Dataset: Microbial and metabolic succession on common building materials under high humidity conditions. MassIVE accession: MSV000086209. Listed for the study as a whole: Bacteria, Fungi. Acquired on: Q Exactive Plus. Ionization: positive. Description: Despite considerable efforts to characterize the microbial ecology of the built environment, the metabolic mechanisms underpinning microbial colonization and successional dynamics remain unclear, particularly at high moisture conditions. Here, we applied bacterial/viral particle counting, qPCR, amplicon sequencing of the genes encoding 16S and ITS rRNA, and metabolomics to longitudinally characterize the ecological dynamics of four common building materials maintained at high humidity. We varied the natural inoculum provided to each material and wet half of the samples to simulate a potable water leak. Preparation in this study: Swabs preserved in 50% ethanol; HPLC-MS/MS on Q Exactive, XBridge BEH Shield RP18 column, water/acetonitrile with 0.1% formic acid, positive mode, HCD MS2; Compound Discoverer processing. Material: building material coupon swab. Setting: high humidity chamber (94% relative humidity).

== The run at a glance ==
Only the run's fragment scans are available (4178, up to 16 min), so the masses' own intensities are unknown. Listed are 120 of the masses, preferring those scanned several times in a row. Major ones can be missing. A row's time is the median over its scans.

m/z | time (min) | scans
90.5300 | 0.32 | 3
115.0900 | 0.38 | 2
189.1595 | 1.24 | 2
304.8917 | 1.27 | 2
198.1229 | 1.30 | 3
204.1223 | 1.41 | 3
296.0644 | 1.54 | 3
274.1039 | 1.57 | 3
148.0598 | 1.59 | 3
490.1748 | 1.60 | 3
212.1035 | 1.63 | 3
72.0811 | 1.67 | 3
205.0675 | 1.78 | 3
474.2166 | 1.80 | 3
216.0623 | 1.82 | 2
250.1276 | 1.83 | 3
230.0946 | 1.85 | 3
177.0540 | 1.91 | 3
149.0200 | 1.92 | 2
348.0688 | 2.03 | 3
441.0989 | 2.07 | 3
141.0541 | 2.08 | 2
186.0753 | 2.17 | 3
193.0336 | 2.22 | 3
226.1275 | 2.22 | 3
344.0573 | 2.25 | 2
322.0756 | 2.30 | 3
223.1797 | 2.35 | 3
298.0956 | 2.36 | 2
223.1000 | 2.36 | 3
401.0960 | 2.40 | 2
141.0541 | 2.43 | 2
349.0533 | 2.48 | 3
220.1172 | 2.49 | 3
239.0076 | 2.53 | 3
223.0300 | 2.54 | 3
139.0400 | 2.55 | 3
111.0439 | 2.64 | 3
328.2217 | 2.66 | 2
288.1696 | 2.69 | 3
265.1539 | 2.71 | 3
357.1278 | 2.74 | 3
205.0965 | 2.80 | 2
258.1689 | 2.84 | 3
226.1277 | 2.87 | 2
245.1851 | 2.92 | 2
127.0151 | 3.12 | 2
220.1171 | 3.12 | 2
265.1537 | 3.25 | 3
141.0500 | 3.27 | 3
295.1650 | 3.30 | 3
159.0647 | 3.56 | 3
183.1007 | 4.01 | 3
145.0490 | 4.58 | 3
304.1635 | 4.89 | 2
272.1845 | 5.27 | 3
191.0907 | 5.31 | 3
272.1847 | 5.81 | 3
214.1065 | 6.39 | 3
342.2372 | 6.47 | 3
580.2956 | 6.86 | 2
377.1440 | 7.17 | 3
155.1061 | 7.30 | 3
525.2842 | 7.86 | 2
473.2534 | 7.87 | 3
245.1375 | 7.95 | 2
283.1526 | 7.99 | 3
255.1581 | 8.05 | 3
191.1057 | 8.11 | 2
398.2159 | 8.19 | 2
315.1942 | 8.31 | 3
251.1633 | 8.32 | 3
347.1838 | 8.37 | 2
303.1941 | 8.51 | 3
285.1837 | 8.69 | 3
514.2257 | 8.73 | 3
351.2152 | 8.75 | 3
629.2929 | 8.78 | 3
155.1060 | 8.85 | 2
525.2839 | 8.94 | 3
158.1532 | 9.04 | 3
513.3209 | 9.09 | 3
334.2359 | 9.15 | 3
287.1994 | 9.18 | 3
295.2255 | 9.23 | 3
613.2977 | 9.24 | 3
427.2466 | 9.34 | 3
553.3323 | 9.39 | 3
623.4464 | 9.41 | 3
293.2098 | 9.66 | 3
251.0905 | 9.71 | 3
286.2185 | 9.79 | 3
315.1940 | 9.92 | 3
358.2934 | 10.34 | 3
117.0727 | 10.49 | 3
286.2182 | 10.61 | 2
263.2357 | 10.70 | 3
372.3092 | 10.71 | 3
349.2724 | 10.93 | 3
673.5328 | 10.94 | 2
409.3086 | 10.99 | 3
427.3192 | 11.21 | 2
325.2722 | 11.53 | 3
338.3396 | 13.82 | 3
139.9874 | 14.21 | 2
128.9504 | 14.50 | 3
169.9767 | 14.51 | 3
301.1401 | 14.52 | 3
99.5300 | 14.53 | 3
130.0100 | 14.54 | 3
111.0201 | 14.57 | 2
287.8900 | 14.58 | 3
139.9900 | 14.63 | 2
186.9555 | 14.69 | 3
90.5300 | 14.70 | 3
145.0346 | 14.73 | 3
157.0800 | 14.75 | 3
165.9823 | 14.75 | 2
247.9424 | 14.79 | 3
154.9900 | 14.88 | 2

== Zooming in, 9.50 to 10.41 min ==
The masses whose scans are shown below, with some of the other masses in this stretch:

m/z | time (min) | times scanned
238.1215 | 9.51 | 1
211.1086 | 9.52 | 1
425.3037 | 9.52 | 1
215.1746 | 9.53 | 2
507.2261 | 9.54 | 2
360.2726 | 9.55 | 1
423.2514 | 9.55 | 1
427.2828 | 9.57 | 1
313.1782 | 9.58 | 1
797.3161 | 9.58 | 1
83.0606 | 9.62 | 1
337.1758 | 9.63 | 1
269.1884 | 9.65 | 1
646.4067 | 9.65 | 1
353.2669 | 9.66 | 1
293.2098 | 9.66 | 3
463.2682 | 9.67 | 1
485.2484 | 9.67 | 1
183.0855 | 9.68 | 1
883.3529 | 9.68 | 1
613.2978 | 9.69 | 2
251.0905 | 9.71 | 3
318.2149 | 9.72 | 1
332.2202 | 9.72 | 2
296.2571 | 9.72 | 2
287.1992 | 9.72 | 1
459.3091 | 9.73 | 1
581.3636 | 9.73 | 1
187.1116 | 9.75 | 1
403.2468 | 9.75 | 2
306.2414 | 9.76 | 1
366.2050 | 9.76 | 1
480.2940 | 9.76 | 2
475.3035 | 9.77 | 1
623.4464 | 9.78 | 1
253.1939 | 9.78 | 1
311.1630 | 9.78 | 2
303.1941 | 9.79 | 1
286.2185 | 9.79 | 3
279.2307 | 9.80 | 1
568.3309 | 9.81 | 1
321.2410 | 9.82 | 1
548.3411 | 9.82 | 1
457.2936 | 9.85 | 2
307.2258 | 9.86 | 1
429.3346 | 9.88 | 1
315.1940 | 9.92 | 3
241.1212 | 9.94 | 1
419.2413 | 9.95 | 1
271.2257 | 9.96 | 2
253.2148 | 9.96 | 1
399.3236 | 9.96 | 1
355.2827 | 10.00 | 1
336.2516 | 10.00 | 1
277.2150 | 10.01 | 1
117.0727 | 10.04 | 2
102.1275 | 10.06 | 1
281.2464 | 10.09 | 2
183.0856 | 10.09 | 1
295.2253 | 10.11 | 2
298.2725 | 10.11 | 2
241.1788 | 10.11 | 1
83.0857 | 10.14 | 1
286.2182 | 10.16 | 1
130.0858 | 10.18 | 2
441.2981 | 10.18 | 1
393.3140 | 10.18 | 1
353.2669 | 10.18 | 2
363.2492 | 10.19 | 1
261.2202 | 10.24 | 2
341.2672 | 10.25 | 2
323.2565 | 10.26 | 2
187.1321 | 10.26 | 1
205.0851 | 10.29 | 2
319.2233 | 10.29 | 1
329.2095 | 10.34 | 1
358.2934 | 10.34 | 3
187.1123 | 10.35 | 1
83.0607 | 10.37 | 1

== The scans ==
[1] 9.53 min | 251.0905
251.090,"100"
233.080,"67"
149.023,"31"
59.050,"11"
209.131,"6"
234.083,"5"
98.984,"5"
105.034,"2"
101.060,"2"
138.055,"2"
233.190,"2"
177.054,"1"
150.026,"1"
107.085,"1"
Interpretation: Ion C13H15O5+, likely [M+H]+ of C13H14O5; structure open.
Structure candidates for C13H14O5 [M+H]+, most likely first:
Citrinin, CC1=c2c(C)c(O)c(C(=O)O)c(O)c2=COC1C, p=29%
4-(1,3-benzodioxol-5-yl)-3,3-dimethyl-4-oxobutanoic acid, CC(C)(CC(=O)O)C(=O)c1ccc2c(c1)OCO2, p=5%
4-(1,3-benzodioxol-5-yl)-2,3-dimethyl-4-oxobutanoic acid, CC(C(=O)O)C(C)C(=O)c1ccc2c(c1)OCO2, p=5%
4-(1,3-benzodioxol-5-yl)-2,2-dimethyl-4-oxobutanoic acid, CC(C)(CC(=O)c1ccc2c(c1)OCO2)C(=O)O, p=5%
not listed, p=56%
Annotated peaks:
59.050: C3H7O+
149.023: C8H5O3+
233.080: C13H13O4+
251.090: precursor

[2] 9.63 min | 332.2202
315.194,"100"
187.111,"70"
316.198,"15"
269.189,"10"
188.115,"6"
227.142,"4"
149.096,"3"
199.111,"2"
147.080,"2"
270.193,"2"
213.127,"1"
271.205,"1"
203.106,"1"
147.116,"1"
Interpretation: Ion formula C20H30NO3+; adduct and structure open.
Annotated peaks:
187.111: C13H15O+
269.189: C19H25O+
315.194: C20H27O3+

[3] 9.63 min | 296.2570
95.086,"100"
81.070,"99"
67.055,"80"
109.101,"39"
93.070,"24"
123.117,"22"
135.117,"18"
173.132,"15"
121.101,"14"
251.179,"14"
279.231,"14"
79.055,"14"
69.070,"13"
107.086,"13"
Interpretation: Ion formula C18H34NO2+; adduct and structure open.
Annotated peaks:
67.055: C5H7+
69.070: C5H9+
79.055: C6H7+
81.070: C6H9+
93.070: C7H9+
95.086: C7H11+
107.086: C8H11+
109.101: C8H13+
121.101: C9H13+
123.117: C9H15+
135.117: C10H15+
279.231: C18H31O2+

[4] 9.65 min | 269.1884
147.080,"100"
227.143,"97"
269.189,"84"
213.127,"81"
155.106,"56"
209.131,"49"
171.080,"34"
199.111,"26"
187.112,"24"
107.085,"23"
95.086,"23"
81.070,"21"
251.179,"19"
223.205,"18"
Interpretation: Ion formula C19H25O+; adduct and structure open.
Annotated peaks:
81.070: C6H9+
95.086: C7H11+
107.085: C8H11+
147.080: C10H11O+
171.080: C12H11O+
187.112: C13H15O+
199.111: C14H15O+
213.127: C15H17O+
227.143: C16H19O+
251.179: C19H23+
269.189: precursor

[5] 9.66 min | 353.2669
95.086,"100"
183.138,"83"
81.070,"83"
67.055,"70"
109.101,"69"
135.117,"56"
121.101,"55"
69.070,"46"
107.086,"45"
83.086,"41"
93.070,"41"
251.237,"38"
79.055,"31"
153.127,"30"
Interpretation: Ion formula C21H37O4+; adduct and structure open.
Annotated peaks:
67.055: C5H7+
69.070: C5H9+
79.055: C6H7+
81.070: C6H9+
83.086: C6H11+
93.070: C7H9+
95.086: C7H11+
107.086: C8H11+
109.101: C8H13+
121.101: C9H13+
135.117: C10H15+
153.127: C10H17O+
183.138: C11H19O2+
251.237: C17H31O+

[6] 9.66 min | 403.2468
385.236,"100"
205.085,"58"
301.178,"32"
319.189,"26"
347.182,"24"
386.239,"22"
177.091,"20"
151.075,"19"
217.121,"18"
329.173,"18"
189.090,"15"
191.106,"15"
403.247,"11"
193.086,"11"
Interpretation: Ion formula C24H35O5+; adduct and structure open.
Annotated peaks:
151.075: C9H11O2+
177.091: C11H13O2+
189.090: C12H13O2+
191.106: C12H15O2+
193.086: C11H13O3+
205.085: C12H13O3+
217.121: C14H17O2+
301.178: C19H25O3+
319.189: C19H27O4+
329.173: C20H25O4+
385.236: C24H33O4+
403.247: precursor

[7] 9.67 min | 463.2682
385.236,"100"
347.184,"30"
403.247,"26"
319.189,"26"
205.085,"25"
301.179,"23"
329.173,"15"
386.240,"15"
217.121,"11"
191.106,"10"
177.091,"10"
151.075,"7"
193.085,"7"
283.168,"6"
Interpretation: Ion C26H39O7+, likely [M+H]+ of C26H38O7; structure open.
Structure candidates for C26H38O7 [M+H]+, most likely first:
COc1cc(OC)c2c(c1)C(CCCCCCCCCC(=O)CCC(C)OC(C)=O)OC2=O (in silico), p=12%
CJ-13, COc1cc(OC)c2c(c1)C(CCCCCCCCCC(CCC(C)=O)OC(C)=O)OC2=O, p=5%
not listed, p=83%
Annotated peaks:
151.075: C9H11O2+
177.091: C11H13O2+
191.106: C12H15O2+
193.085: C11H13O3+
205.085: C12H13O3+
217.121: C14H17O2+
283.168: C19H23O2+
301.179: C19H25O3+
319.189: C19H27O4+
329.173: C20H25O4+
347.184: C20H27O5+
385.236: C24H33O4+
403.247: C24H35O5+

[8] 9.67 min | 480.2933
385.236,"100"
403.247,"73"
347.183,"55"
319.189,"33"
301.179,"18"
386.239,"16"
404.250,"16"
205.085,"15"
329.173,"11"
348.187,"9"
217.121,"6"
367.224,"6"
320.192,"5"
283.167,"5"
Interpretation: Ion C26H42NO7+, likely [M+NH4]+ of C26H38O7; structure open.
Structure candidates for C26H38O7 [M+NH4]+, most likely first:
COc1cc(OC)c2c(c1)C(CCCCCCCCCC(=O)CCC(C)OC(C)=O)OC2=O (in silico), p=11%
CJ-13, COc1cc(OC)c2c(c1)C(CCCCCCCCCC(CCC(C)=O)OC(C)=O)OC2=O, p=5%
not listed, p=84%
Annotated peaks:
205.085: C12H13O3+
217.121: C14H17O2+
301.179: C19H25O3+
319.189: C19H27O4+
385.236: C24H33O4+
403.247: C24H35O5+

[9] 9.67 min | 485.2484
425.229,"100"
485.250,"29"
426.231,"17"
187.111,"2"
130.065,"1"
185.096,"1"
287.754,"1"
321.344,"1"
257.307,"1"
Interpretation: Appears at about the same time as scan 7, and together they fit one molecule, C26H38O7, as [M+H]+ there and [M+Na]+ here. The ion is then C26H38NaO7+.
Structure candidates for C26H38O7 [M+Na]+, most likely first:
COC1=C(OC)C(OC(C)=O)C(CC=C(C)CCC=C(C)CC2CC(C)C(=O)O2)C(C)C1=O, p=16%
COC1=C(OC)C(C)C(CC=C(C)CCC=C(C)CC2CC(C)C(=O)O2)C(OC(C)=O)C1=O, p=3%
not listed, p=81%
Annotated peaks:
425.229: C24H34NaO5+
485.250: precursor

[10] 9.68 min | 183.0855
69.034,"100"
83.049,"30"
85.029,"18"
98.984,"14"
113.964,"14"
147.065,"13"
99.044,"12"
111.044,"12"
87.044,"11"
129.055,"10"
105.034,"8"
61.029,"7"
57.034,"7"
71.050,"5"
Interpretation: Ion C6H15O6+, likely [M+H]+ of C6H14O6; structure open.
Structure candidates for C6H14O6 [M+H]+, most likely first:
Mannitol, OCC(O)C(O)C(O)C(O)CO, p=25%
not listed, p=75%
Annotated peaks:
57.034: C3H5O+
61.029: C2H5O2+
69.034: C4H5O+
71.050: C4H7O+
83.049: C5H7O+
85.029: C4H5O2+
87.044: C4H7O2+
99.044: C5H7O2+
111.044: C6H7O2+
129.055: C6H9O3+
147.065: C6H11O4+

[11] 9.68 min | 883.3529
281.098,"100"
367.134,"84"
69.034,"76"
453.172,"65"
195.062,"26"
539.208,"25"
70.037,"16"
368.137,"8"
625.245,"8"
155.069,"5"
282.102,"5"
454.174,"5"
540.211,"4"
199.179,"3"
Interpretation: Tentative composition C40H60NaO20+. Class: Carboxylic acids and derivatives.
Annotated peaks:
69.034: C4H5O+
155.069: C8H11O3+
195.062: C8H12NaO4+
281.098: C12H18NaO6+
367.134: C16H24NaO8+
453.172: C20H30NaO10+
539.208: C24H36NaO12+
625.245: C28H42NaO14+

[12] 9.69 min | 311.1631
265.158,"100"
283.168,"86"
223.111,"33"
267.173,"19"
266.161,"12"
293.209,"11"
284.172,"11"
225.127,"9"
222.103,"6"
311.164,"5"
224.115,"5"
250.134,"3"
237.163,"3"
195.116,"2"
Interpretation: Ion formula C20H23O3+; adduct and structure open.
Annotated peaks:
223.111: C16H15O+
225.127: C16H17O+
265.158: C19H21O+
267.173: C19H23O+
283.168: C19H23O2+
311.164: precursor

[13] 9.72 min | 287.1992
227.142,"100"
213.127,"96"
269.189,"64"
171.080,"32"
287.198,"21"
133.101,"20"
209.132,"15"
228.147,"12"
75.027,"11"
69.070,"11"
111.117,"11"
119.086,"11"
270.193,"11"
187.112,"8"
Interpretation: Ion formula C19H27O2+; adduct and structure open.
Annotated peaks:
69.070: C5H9+
111.117: C8H15+
119.086: C9H11+
133.101: C10H13+
171.080: C12H11O+
187.112: C13H15O+
209.132: C16H17+
213.127: C15H17O+
227.142: C16H19O+
269.189: C19H25O+
287.198: precursor

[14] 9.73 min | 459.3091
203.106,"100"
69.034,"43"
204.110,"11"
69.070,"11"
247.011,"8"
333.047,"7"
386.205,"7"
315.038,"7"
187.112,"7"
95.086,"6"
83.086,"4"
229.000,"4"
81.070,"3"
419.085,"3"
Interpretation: Ion formula C28H43O5+; adduct and structure open.
Annotated peaks:
69.034: C4H5O+
69.070: C5H9+
95.086: C7H11+
187.112: C13H15O+
203.106: C13H15O2+

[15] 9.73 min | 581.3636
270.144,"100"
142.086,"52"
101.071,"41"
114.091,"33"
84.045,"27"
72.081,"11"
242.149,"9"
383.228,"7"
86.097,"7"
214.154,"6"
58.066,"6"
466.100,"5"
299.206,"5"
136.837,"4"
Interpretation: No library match. Formula candidates: C28H49N6O7+ 0.09. Low-mass fragments fit 101.071 C4H9N2O+, 86.097 C5H12N+, 84.045 C4H6NO+, 72.081 C4H10N+, 58.066 C3H8N+. Often a marker: 84.045 (glutamate or glutamine fragment); isomers are possible.

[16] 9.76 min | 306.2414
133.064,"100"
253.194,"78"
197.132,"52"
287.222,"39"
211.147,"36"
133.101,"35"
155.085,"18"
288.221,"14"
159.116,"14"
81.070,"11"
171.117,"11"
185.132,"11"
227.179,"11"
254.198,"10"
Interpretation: Ion C19H32NO2+, likely [M+NH4]+ of C19H28O2; structure open.
Annotated peaks:
81.070: C6H9+
133.064: C9H9O+
133.101: C10H13+
155.085: C12H11+
159.116: C12H15+
211.147: C16H19+
227.179: C17H23+
253.194: C19H25+

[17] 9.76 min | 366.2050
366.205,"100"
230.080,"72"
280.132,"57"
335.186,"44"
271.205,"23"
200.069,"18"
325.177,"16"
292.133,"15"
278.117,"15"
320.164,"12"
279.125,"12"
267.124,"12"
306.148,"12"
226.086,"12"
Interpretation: [M+H]+ of C23H27NO3; a weak lead is Leporin A, CC=CC1Oc2c(-c3ccccc3)cn(OC)c(=O)c2C2C(C)CCCC12 or something close to it.
Structure candidates for C23H27NO3 [M+H]+, most likely first:
Leporin A, CC=CC1Oc2c(-c3ccccc3)cn(OC)c(=O)c2C2C(C)CCCC12, p=31%
CC=CC1Oc2c(-c3ccccc3)cn(OC)c(=O)c2C2CC(C)CCC12, p=4%
C=CC1(C)CC(C)=CC(C)C1c1c(O)c(-c2ccccc2)cn(OC)c1=O (in silico), p=3%
not listed, p=62%
Annotated peaks:
226.086: C14H12NO2+
230.080: C13H12NO3+
267.124: C17H17NO2+•
278.117: C18H16NO2+
279.125: C18H17NO2+•
280.132: C18H18NO2+
292.133: C19H18NO2+
306.148: C20H20NO2+
320.164: C21H22NO2+
366.205: precursor

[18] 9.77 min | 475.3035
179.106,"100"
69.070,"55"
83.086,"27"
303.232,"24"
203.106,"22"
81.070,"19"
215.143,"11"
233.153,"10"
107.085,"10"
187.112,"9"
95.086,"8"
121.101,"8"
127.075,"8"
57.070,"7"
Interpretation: Formula only (level 4): ion C28H43O6+; adduct uncertain.
Annotated peaks:
57.070: C4H9+
69.070: C5H9+
81.070: C6H9+
83.086: C6H11+
95.086: C7H11+
107.085: C8H11+
121.101: C9H13+
127.075: C7H11O2+
179.106: C11H15O2+
187.112: C13H15O+
203.106: C13H15O2+
215.143: C15H19O+
233.153: C15H21O2+
303.232: C20H31O2+

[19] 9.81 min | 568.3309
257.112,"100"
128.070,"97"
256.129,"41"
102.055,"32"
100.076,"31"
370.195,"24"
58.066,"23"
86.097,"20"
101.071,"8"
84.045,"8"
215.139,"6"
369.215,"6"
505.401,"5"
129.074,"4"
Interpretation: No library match. No confident formula. Low-mass fragments fit 128.070 C6H10NO2+, 102.055 C4H8NO2+, 101.071 C4H9N2O+, 100.076 C5H10NO+, 86.097 C5H12N+, 84.045 C4H6NO+, 58.066 C3H8N+. Often a marker: 86.097 (leucine or isoleucine immonium); isomers are possible.

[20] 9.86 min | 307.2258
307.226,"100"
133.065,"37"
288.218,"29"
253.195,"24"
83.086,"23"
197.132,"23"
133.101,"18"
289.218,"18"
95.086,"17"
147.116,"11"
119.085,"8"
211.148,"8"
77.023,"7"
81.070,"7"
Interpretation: Ion C19H31O3+, likely [M+H]+ of C19H30O3; structure open.
Structure candidates for C19H30O3 [M+H]+, most likely first:
CC1(CO)CCCC2(C)C1CCC13CC(=O)C(O)(CCC12)C3, p=5%
CC1(C)C(O)CCC2(C)C3CC4CCC3(CCC12)C(=O)C4O, p=4%
Androstenetriol, CC12CCC(O)CC1=CCC1C2CCC2(C)C(O)C(O)CC12, p=4%
Oxandrolone, CC12COC(=O)CC1CCC1C2CCC2(C)C1CCC2(C)O, p=4%
not listed, p=83%
Annotated peaks:
77.023: C2H5O3+
81.070: C6H9+
83.086: C6H11+
95.086: C7H11+
119.085: C9H11+
133.065: C9H9O+
133.101: C10H13+
147.116: C11H15+
211.148: C16H19+
253.195: C19H25+
307.226: precursor

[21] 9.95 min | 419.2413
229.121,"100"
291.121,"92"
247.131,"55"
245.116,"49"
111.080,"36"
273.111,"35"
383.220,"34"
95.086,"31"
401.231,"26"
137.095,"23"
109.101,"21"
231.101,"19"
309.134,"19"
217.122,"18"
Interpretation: Ion C24H35O6+, likely [M+H]+ of C24H34O6; structure open.
Structure candidates for C24H34O6 [M+H]+, most likely first:
COc1cc(OC)c2c(c1)C(CCCCCC(=O)CCCC1CCC(C)O1)OC2=O, p=11%
COc1cc(OC)c2c(c1)C(CCCCCC1CCCC3(CCC(C)O3)O1)OC2=O, p=5%
CJ-13, COc1cc(OC)c2c(c1)C(CCCCCCC1CCC3(CCC(C)O3)O1)OC2=O, p=4%
not listed, p=80%
Annotated peaks:
95.086: C7H11+
109.101: C8H13+
111.080: C7H11O+
137.095: C9H13O+
217.122: C14H17O2+
229.121: C15H17O2+
231.101: C14H15O3+
245.116: C15H17O3+
273.111: C16H17O4+
291.121: C16H19O5+
383.220: C24H31O4+
401.231: C24H33O5+

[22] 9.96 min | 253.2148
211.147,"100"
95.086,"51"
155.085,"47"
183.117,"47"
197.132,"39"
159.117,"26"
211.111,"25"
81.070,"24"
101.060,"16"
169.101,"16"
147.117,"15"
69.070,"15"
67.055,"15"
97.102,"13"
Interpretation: Tentative composition C16H29O2+. Some main peaks are unassigned, so the spectrum may be mixed.

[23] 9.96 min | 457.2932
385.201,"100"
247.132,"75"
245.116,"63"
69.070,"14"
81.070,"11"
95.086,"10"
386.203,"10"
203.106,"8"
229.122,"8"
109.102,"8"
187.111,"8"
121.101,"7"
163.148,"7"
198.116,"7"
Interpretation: Ion C28H41O5+, likely [M+H]+ of C28H40O5; structure open. Class: Naphthopyrans. A better scan would help confirm this.
Structure candidates for C28H40O5 [M+H]+, most likely first:
Aszonapyrone A, C=C1CCC2C(C)(CCC3C(C)(C)C(OC(C)=O)CCC32C)C1Cc1c(O)cc(C)oc1=O, p=27%
Chevalone C, CC(=O)OC1CCC2(C)C(CCC3(C)C4Cc5c(oc(C)cc5=O)OC4(C)CCC32)C1(C)C, p=19%
Chevalone B, CC(=O)OC1CCC2(C)C(CCC3(C)C4Cc5c(cc(C)oc5=O)OC4(C)CCC32)C1(C)C, p=11%
Sartorypyrone A, C=C1CCC(OC(C)=O)C(C)(C)C1CCC(C)=CCCC(C)=CCc1c(O)cc(C)oc1=O, p=6%
sartorypyrone G, C=C1CCC2C(C)(C)C(OC(C)=O)CCC2(C)C1CCC(C)=CCc1c(O)cc(C)oc1=O, p=5%
not listed, p=32%
Annotated peaks:
69.070: C5H9+
81.070: C6H9+
95.086: C7H11+
109.102: C8H13+
121.101: C9H13+
163.148: C12H19+
187.111: C13H15O+
203.106: C13H15O2+
229.122: C15H17O2+
245.116: C15H17O3+
247.132: C15H19O3+
385.201: C23H29O5+

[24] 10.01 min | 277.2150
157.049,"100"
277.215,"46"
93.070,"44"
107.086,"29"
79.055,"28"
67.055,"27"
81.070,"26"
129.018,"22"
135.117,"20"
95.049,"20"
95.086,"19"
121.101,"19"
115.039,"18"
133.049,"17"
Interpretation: Ion formula C18H29O2+; adduct and structure open.
Annotated peaks:
67.055: C5H7+
79.055: C6H7+
81.070: C6H9+
93.070: C7H9+
95.049: C6H7O+
95.086: C7H11+
107.086: C8H11+
121.101: C9H13+
135.117: C10H15+
277.215: precursor

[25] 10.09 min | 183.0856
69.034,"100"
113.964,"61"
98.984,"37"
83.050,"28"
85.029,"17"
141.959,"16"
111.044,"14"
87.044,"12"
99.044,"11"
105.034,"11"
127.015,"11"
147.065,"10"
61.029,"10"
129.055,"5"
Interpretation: [M+H]+ of C6H14O6; a weak lead is Mannitol, OCC(O)C(O)C(O)C(O)CO or something close to it.
Annotated peaks:
61.029: C2H5O2+
69.034: C4H5O+
83.050: C5H7O+
85.029: C4H5O2+
87.044: C4H7O2+
99.044: C5H7O2+
111.044: C6H7O2+
129.055: C6H9O3+
147.065: C6H11O4+

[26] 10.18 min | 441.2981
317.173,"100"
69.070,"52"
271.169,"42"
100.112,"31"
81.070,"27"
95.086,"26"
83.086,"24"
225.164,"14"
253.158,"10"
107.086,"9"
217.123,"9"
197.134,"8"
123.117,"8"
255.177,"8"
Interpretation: Tentative composition C28H41O4+.
Annotated peaks:
69.070: C5H9+
81.070: C6H9+
83.086: C6H11+
95.086: C7H11+
107.086: C8H11+
123.117: C9H15+
217.123: C14H17O2+
225.164: C17H21+
253.158: C18H21O+
271.169: C18H23O2+
317.173: C19H25O4+

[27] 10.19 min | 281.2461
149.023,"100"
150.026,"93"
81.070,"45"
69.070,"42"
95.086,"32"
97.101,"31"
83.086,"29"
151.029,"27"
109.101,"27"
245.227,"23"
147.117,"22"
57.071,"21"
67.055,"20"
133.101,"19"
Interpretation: Ion formula C18H33O2+; adduct and structure open.
Annotated peaks:
57.071: C4H9+
67.055: C5H7+
69.070: C5H9+
81.070: C6H9+
83.086: C6H11+
95.086: C7H11+
97.101: C7H13+
109.101: C8H13+
133.101: C10H13+
147.117: C11H15+
245.227: C18H29+

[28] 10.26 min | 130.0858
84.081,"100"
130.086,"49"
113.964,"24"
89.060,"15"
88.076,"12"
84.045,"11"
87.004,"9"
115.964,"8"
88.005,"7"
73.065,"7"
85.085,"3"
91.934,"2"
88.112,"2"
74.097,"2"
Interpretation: Ion C6H12NO2+, likely [M+H]+ of C6H11NO2; structure open. Class: Carboxylic acids and derivatives.
Structure candidates for C6H11NO2 [M+H]+, most likely first:
Pipecolic acid, O=C(O)C1CCCCN1, p=19%
cycloleucine, NC1(C(=O)O)CCCC1, p=7%
N-Methyl-L-proline, CN1CCCC1C(=O)O, p=4%
2-iminohexanoic acid, CCCCC(=N)C(=O)O, p=4%
not listed, p=66%
Annotated peaks:
73.065: C4H9O+
84.045: C4H6NO+
84.081: C5H10N+
88.076: C4H10NO+
89.060: C4H9O2+
130.086: precursor

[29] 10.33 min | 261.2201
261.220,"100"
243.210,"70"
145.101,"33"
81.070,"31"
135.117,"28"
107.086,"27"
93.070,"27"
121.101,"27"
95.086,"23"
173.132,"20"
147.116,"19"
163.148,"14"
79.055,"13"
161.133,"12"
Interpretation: Ion formula C18H29O+; adduct and structure open. Class: Fatty Acyls.
Annotated peaks:
79.055: C6H7+
81.070: C6H9+
93.070: C7H9+
95.086: C7H11+
107.086: C8H11+
121.101: C9H13+
135.117: C10H15+
145.101: C11H13+
147.116: C11H15+
161.133: C12H17+
163.148: C12H19+
173.132: C13H17+
243.210: C18H27+
261.220: precursor

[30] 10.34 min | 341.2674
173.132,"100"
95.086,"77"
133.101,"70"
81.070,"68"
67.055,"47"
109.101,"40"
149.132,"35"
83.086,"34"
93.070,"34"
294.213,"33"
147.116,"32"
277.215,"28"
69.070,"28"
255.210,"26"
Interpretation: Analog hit: MG 16:1 | [M+H]+ | delta +12.0000 | +C. So [M+H]+ of C20H36O4. The link is tentative.
Annotated peaks:
67.055: C5H7+
69.070: C5H9+
81.070: C6H9+
83.086: C6H11+
93.070: C7H9+
95.086: C7H11+
109.101: C8H13+
133.101: C10H13+
147.116: C11H15+
149.132: C11H17+
173.132: C13H17+

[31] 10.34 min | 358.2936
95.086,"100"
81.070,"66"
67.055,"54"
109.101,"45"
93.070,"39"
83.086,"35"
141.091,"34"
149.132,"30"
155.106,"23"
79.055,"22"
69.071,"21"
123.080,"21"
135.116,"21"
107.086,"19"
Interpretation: Ion C20H40NO4+, likely [M+NH4]+ of C20H36O4; structure open.
Annotated peaks:
67.055: C5H7+
69.071: C5H9+
79.055: C6H7+
81.070: C6H9+
83.086: C6H11+
93.070: C7H9+
95.086: C7H11+
107.086: C8H11+
109.101: C8H13+
123.080: C8H11O+
135.116: C10H15+
141.091: C8H13O2+
149.132: C11H17+
155.106: C9H15O2+

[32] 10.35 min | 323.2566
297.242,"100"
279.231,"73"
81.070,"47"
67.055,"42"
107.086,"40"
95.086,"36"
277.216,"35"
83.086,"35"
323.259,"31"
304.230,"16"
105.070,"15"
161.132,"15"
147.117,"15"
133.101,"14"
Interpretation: Ion formula C20H35O3+; adduct and structure open.
Annotated peaks:
67.055: C5H7+
81.070: C6H9+
83.086: C6H11+
95.086: C7H11+
105.070: C8H9+
107.086: C8H11+
133.101: C10H13+
147.117: C11H15+
161.132: C12H17+
277.216: C18H29O2+
279.231: C18H31O2+
297.242: C18H33O3+
323.259: precursor

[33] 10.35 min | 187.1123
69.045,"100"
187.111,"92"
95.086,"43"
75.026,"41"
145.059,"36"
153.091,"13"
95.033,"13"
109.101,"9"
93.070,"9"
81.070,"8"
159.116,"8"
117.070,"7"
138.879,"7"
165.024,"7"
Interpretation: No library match. No confident formula. Low-mass fragments fit 159.116 C12H15+, 117.070 C9H9+, 109.101 C8H13+, 95.086 C7H11+, 93.070 C7H9+, 81.070 C6H9+.

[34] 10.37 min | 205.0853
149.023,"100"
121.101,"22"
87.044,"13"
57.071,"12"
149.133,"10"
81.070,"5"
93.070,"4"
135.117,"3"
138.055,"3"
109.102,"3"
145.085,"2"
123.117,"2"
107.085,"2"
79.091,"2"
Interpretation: Ion formula C12H13O3+; adduct and structure open. Class: Benzene and substituted derivatives.
Annotated peaks:
57.071: C4H9+
81.070: C6H9+
87.044: C4H7O2+
93.070: C7H9+
121.101: C9H13+
149.023: C8H5O3+

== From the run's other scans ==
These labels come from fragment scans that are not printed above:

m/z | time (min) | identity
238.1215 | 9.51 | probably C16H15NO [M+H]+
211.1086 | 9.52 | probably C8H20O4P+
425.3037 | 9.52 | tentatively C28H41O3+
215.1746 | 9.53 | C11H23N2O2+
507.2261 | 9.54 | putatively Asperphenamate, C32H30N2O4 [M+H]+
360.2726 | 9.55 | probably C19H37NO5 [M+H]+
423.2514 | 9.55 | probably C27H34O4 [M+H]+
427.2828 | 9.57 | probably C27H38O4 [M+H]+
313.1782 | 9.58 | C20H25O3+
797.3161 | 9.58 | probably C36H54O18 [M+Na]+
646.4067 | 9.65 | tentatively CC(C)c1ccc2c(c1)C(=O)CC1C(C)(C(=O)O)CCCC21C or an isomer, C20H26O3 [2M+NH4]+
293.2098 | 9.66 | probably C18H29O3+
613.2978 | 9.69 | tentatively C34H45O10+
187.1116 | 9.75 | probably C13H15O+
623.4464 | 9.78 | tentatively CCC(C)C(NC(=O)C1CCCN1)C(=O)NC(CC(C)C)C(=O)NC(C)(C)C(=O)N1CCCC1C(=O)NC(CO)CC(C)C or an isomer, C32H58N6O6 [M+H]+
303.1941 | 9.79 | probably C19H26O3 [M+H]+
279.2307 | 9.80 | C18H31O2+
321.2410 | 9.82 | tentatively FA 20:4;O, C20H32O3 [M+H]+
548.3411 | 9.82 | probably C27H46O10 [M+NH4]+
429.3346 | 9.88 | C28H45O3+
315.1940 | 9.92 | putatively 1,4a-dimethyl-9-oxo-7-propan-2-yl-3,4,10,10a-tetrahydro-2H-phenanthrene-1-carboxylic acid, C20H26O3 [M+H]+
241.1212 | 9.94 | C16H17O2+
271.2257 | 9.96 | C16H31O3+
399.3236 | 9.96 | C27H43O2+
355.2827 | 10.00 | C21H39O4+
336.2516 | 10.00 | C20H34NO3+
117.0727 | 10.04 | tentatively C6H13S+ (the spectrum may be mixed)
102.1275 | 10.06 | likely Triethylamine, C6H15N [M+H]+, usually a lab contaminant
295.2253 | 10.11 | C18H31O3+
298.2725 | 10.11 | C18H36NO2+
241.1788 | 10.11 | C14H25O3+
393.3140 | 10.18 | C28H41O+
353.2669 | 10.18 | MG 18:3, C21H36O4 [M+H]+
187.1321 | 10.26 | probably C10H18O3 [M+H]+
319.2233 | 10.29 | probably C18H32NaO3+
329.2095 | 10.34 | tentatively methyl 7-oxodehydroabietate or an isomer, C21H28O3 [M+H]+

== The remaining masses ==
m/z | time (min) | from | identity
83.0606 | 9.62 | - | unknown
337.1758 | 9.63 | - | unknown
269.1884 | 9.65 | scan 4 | C19H25O+
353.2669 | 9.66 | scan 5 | C21H37O4+
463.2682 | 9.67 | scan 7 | probably C26H38O7 [M+H]+
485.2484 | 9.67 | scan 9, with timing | probably [M+Na]+ of the molecule that gives 463.2682 (C26H38O7)
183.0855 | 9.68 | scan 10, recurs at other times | probably C6H14O6 [M+H]+ (perhaps background, or a peak's tail)
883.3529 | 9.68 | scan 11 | tentatively C40H60NaO20+
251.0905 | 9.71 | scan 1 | probably C13H14O5 [M+H]+
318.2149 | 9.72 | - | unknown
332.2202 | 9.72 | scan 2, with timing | probably [M+NH4]+ of the molecule that gives 646.4067 (tentatively CC(C)c1ccc2c(c1)C(=O)CC1C(C)(C(=O)O)CCCC21C or an isomer)
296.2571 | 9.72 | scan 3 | C18H34NO2+
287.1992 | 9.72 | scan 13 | C19H27O2+
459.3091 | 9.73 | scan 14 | C28H43O5+
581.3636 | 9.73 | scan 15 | unknown
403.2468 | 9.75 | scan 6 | C24H35O5+
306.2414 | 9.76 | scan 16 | probably C19H28O2 [M+NH4]+
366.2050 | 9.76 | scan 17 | tentatively Leporin A or an isomer, C23H27NO3 [M+H]+
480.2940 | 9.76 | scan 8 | probably C26H38O7 [M+NH4]+
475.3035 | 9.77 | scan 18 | C28H43O6+
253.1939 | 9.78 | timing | probably [M+H-2H2O]+ of the molecule that gives 306.2414 (C19H28O2)
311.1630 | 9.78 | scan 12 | C20H23O3+
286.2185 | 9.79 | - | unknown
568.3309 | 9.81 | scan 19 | unknown
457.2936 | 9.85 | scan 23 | probably C28H40O5 [M+H]+
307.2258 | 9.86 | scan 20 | probably C19H30O3 [M+H]+
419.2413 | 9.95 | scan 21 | probably C24H34O6 [M+H]+
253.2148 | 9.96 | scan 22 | tentatively C16H29O2+ (the spectrum may be mixed)
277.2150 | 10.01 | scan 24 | C18H29O2+
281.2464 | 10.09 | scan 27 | C18H33O2+
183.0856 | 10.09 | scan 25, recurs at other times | tentatively Mannitol or an isomer, C6H14O6 [M+H]+ (perhaps background, or a peak's tail)
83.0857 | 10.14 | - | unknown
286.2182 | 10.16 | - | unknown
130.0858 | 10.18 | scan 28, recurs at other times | probably C6H11NO2 [M+H]+ (perhaps background, or a peak's tail)
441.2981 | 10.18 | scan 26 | tentatively C28H41O4+
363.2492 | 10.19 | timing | probably [M+Na]+ of the molecule that gives 341.2672 (C20H36O4)
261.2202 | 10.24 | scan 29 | C18H29O+
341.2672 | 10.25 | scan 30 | probably C20H36O4 [M+H]+
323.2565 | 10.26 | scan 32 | C20H35O3+
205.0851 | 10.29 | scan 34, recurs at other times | C12H13O3+ (perhaps background, or a peak's tail)
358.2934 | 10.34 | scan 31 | probably C20H36O4 [M+NH4]+
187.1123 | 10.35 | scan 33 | unknown
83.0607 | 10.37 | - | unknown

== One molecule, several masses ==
- At 9.65 min, 2 masses probably come from one molecule, tentatively CC(C)c1ccc2c(c1)C(=O)CC1C(C)(C(=O)O)CCCC21C or an isomer (C20H26O3): 646.4067 [2M+NH4]+ and 332.2202 [M+NH4]+.
- At 9.67 min, 2 masses probably come from one molecule, C26H38O7: 463.2682 [M+H]+ and 485.2484 [M+Na]+.
- At 9.76 min, 2 masses probably come from one molecule, C19H28O2: 306.2414 [M+NH4]+ and 253.1939 [M+H-2H2O]+.
- At 10.25 min, 2 masses probably come from one molecule, C20H36O4: 341.2672 [M+H]+ and 363.2492 [M+Na]+.